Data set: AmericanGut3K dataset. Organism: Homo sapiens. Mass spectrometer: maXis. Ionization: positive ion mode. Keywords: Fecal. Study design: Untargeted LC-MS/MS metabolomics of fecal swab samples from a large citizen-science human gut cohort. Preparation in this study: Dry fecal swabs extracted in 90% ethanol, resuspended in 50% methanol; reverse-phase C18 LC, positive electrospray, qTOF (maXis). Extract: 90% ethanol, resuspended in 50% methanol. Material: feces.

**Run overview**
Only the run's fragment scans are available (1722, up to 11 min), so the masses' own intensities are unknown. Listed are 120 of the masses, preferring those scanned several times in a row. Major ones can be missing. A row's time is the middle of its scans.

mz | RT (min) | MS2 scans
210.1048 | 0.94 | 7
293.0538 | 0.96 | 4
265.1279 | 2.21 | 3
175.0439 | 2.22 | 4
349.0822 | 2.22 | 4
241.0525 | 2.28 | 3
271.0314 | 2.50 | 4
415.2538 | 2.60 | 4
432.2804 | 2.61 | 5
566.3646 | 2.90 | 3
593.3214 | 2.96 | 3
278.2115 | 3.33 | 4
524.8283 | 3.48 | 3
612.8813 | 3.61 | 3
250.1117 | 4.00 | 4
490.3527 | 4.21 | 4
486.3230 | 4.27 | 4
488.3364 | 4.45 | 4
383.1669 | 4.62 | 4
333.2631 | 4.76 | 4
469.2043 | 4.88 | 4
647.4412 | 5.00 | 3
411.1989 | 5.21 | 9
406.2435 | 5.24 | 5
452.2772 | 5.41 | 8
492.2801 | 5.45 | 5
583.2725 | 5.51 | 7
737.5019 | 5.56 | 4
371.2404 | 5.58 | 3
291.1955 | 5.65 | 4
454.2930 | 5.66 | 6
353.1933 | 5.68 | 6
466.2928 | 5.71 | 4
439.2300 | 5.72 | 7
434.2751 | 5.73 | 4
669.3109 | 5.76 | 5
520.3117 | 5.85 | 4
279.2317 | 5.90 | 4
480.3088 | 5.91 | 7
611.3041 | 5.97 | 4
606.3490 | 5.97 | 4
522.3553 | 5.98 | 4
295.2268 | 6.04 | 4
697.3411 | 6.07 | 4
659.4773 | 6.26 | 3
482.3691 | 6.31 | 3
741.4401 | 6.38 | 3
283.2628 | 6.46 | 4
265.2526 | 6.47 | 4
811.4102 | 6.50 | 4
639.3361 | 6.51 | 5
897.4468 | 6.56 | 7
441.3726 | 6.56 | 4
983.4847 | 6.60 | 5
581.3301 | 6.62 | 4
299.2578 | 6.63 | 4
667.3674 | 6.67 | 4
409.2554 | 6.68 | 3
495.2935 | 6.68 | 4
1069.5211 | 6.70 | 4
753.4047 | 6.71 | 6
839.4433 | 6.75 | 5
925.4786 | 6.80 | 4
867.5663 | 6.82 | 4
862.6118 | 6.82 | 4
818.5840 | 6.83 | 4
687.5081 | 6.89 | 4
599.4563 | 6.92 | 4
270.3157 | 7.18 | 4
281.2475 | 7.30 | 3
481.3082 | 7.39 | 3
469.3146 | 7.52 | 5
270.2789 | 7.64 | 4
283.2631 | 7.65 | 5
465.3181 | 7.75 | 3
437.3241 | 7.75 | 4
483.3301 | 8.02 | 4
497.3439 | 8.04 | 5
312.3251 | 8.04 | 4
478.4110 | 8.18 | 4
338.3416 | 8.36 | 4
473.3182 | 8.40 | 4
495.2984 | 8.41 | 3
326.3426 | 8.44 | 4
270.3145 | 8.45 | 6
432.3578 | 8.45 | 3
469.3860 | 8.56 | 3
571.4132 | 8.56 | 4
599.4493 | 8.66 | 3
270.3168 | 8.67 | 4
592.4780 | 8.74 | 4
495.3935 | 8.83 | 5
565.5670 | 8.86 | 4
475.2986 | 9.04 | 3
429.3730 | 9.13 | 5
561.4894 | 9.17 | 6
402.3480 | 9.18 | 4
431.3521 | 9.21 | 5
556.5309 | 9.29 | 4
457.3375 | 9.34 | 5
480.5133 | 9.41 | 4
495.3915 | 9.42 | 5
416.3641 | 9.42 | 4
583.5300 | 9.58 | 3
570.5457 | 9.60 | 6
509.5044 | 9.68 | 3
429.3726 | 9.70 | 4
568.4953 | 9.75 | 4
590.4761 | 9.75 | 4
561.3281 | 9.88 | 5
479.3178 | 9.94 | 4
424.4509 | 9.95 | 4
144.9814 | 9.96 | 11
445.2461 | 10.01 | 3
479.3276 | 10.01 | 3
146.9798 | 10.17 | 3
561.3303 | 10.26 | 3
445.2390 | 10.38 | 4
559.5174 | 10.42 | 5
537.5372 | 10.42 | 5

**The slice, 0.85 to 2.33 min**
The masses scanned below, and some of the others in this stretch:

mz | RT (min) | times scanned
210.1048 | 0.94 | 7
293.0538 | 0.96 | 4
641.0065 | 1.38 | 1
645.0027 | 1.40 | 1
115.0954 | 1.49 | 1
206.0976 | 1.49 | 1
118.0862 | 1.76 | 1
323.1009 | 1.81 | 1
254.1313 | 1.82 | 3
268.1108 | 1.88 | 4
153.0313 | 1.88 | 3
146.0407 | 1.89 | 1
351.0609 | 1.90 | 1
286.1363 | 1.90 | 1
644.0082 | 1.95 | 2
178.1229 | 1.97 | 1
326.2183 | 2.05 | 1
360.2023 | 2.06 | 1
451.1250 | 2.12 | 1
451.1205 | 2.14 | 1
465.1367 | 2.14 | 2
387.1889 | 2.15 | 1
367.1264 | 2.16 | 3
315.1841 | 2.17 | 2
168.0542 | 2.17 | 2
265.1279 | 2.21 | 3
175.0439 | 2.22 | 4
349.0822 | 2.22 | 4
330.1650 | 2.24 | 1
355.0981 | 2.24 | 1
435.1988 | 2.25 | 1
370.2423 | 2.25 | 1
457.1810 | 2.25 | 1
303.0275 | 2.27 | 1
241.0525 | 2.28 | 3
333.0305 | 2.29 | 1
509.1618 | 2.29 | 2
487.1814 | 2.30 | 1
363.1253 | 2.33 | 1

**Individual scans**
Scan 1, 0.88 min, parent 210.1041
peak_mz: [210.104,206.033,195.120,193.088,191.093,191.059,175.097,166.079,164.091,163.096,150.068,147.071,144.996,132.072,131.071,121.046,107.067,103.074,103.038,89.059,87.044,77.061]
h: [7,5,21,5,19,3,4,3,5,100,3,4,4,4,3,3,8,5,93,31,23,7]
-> Unknown.

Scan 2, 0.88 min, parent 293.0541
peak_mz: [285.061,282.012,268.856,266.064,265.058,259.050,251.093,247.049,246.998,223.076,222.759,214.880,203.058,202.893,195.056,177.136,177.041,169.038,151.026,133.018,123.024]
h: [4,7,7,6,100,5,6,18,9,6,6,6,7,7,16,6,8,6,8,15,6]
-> Likely metal adduct ion.

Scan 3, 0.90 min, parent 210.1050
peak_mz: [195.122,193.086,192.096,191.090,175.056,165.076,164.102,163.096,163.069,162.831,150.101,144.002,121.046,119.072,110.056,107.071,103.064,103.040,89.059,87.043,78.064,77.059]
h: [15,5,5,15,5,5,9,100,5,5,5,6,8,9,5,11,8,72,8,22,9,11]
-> Unassigned.

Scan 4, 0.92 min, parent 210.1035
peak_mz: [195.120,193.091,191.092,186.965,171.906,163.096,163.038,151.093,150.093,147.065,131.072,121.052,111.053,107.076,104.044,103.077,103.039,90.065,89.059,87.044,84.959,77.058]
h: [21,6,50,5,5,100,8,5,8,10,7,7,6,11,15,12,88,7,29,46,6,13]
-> Unknown.

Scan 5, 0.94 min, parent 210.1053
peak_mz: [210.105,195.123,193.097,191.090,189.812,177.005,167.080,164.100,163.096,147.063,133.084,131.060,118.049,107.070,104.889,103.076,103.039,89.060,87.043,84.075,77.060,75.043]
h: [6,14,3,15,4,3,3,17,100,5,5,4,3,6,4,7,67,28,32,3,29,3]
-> Unknown.

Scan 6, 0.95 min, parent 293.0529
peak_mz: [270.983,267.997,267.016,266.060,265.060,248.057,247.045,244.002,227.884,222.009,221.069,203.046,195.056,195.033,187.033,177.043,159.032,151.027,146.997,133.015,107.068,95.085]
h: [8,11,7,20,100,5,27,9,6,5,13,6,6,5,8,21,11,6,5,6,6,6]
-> Likely metal adduct ion.

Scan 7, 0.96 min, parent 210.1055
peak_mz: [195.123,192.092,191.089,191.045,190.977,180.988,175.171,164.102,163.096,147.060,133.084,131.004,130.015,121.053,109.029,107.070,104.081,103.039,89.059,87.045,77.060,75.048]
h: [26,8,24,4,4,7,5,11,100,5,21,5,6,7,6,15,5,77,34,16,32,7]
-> Low-mass fragments fit 104.081 C3H10N3O+.

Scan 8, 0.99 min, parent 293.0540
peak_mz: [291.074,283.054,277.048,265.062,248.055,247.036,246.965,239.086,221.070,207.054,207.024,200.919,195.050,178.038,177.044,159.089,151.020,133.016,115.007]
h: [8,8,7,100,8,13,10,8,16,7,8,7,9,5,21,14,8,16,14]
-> Likely metal adduct ion.

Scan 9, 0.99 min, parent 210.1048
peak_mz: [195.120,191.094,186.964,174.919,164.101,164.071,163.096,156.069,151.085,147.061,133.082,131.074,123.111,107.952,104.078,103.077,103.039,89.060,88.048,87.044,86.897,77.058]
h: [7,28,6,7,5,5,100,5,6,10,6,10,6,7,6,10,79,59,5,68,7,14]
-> No confident match or formula.

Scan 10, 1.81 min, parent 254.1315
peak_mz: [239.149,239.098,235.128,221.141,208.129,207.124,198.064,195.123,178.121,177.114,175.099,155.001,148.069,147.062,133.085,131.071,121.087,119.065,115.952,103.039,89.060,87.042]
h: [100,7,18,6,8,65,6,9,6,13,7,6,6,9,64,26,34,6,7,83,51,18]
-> Not annotated.

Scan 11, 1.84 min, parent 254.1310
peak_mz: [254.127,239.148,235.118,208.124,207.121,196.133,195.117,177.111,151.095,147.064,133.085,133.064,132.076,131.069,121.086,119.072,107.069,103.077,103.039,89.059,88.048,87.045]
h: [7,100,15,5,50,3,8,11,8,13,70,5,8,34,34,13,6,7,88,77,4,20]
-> No confident match or formula.

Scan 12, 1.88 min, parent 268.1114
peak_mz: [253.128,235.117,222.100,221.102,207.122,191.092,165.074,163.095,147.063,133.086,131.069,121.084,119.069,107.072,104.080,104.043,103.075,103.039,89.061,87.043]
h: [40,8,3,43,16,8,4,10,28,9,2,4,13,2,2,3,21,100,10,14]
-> Low-mass fragments fit 87.043 C4H7O2+.

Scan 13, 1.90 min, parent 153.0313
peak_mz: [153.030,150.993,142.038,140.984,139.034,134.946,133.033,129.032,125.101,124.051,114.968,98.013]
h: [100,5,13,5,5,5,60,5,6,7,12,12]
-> Best ion formula, uncertain: C6H10KO2+. Another ion of the same compound would help confirm this.

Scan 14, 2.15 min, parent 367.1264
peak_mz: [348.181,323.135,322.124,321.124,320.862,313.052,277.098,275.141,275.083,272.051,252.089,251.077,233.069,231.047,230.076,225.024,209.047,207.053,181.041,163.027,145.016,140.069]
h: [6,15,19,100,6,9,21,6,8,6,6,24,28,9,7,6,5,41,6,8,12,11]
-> Best ion formula, uncertain: C20H19N2O5+. A better scan would help confirm this.
Peak assignments: m/z 207.053 C10H9NO4+•; m/z 233.069 C15H9N2O+; m/z 251.077 C12H13NO5+•; m/z 277.098 C17H13N2O2+ (C3H6O3 lost); m/z 321.124 C19H17N2O3+ (CH2O2 lost)

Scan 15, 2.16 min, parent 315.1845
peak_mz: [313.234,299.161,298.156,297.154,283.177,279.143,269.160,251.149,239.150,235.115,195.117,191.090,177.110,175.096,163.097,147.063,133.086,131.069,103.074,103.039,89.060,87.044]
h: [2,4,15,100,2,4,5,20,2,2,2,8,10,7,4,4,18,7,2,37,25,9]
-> Probably not a sample metabolite as such: magnesium adduct ion, MgC15H31O3S+.

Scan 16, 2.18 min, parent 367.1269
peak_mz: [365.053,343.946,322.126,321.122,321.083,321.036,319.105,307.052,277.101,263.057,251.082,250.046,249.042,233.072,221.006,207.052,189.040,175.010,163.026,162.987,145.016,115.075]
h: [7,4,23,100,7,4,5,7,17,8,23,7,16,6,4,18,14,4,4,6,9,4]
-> Likely formula C20H18N2O5 ([M+H]+, ion C20H19N2O5+). A better scan would help confirm this.
Peak assignments: m/z 189.040 C10H7NO3+•; m/z 207.052 C10H9NO4+•; m/z 233.072 C15H9N2O+; m/z 251.082 C15H11N2O2+; m/z 319.105 C19H15N2O3+ (CH4O2 lost); m/z 321.122 C19H17N2O3+ (CH2O2 lost)

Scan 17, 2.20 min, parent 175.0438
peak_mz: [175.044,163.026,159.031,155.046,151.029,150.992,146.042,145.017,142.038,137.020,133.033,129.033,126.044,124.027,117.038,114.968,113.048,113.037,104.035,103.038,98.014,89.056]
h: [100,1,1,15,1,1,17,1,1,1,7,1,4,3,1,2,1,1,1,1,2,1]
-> Neutral losses: C2H2O to 133.033.

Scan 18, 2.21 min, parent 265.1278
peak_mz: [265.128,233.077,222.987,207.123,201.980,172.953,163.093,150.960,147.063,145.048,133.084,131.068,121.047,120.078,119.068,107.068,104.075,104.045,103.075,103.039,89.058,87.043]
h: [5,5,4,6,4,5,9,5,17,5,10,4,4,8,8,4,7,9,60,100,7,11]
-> Best ion formula, uncertain: C11H21O7+. May be an in-source fragment.
Peak assignments: m/z 87.043 C4H7O2+; m/z 103.039 C4H7O3+; m/z 103.075 C5H11O2+; m/z 207.123 C9H19O5+ (C2H2O2 lost); m/z 265.128 precursor

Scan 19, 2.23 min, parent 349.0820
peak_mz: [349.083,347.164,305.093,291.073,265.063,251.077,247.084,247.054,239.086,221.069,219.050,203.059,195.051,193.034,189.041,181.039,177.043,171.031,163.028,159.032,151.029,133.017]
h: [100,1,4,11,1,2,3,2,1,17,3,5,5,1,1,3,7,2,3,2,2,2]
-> Probably not a sample metabolite as such: calcium adduct ion, CaC12H21O9+.

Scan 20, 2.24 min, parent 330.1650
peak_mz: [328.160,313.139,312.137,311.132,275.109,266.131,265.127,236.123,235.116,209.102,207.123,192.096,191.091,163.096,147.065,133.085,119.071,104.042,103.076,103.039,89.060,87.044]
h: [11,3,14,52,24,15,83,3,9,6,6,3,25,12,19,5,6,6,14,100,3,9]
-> Low-mass fragments fit 103.039 C4H7O3+, 87.044 C4H7O2+.

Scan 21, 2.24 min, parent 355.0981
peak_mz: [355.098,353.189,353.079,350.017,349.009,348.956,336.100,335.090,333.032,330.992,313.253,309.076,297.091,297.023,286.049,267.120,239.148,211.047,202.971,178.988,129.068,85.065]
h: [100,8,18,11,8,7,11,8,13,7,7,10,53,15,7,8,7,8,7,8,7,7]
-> Neutral losses: HF to 335.090. Low-mass fragments fit 85.065 C5H9O+.

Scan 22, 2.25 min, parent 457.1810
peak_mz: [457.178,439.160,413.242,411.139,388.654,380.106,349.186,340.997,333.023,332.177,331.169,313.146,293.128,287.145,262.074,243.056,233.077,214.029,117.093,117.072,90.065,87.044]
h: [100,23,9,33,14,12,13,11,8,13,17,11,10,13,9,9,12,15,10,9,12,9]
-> Neutral losses: C2H6O to 411.139. Low-mass fragments fit 87.044 C4H7O2+.

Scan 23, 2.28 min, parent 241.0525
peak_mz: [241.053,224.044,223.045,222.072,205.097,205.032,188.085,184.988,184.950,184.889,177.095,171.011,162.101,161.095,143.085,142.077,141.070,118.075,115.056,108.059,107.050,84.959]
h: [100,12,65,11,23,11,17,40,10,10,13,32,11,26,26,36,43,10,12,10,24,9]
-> Neutral losses: SO3 to 161.095. Low-mass fragments fit 143.085 C11H11+.

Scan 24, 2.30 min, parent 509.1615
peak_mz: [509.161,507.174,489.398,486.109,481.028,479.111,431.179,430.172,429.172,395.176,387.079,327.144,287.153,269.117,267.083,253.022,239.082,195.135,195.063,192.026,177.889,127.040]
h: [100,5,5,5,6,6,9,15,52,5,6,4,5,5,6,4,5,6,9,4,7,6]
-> Best ion formula, uncertain: C22H30NaO12+. A better scan would help confirm this.

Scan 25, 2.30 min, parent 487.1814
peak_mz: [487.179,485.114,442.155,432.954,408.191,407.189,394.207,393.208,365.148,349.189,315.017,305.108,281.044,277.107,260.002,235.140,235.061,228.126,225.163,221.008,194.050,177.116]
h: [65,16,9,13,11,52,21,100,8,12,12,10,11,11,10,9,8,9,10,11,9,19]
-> Best ion formula, uncertain: C22H31O12+. Another ion of the same compound would help confirm this. Some main peaks are unassigned, so the spectrum may be mixed.

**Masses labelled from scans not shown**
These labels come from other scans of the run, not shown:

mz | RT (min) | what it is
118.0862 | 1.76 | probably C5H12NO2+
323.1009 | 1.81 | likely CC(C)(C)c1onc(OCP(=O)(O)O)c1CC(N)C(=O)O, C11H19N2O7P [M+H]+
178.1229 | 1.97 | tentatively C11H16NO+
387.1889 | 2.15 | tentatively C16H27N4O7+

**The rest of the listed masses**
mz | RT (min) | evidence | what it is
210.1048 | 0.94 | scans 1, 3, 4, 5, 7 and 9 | no label
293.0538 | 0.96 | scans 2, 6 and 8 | probably a metal adduct ion
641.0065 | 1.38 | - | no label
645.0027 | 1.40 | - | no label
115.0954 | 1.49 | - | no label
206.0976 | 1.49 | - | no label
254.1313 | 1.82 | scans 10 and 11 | no label
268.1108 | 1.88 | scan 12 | no label
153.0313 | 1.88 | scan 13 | tentatively C6H10KO2+, in a PEG-type series, so probably a contaminant
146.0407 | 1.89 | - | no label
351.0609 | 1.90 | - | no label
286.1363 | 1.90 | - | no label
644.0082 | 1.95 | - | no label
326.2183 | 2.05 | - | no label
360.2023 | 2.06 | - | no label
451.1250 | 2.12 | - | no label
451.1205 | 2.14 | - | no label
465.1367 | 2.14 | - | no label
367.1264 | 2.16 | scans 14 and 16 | probably C20H18N2O5 [M+H]+
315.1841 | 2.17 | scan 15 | probably a magnesium adduct ion
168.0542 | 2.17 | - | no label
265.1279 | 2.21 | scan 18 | tentatively C11H21O7+
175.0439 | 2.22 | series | probably a PEG-type polymer or detergent, in a series 44.026 Da apart in neutral mass
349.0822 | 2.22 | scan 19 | probably a calcium adduct ion
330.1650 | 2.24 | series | probably a PEG-type polymer or detergent, in a series 44.026 Da apart in neutral mass
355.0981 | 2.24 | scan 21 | no label
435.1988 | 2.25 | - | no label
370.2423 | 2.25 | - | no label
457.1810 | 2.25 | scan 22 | no label
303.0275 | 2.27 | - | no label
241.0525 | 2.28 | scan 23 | no label
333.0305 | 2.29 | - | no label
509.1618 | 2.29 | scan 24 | tentatively C22H30NaO12+
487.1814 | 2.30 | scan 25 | tentatively C22H31O12+ (the spectrum may be mixed)
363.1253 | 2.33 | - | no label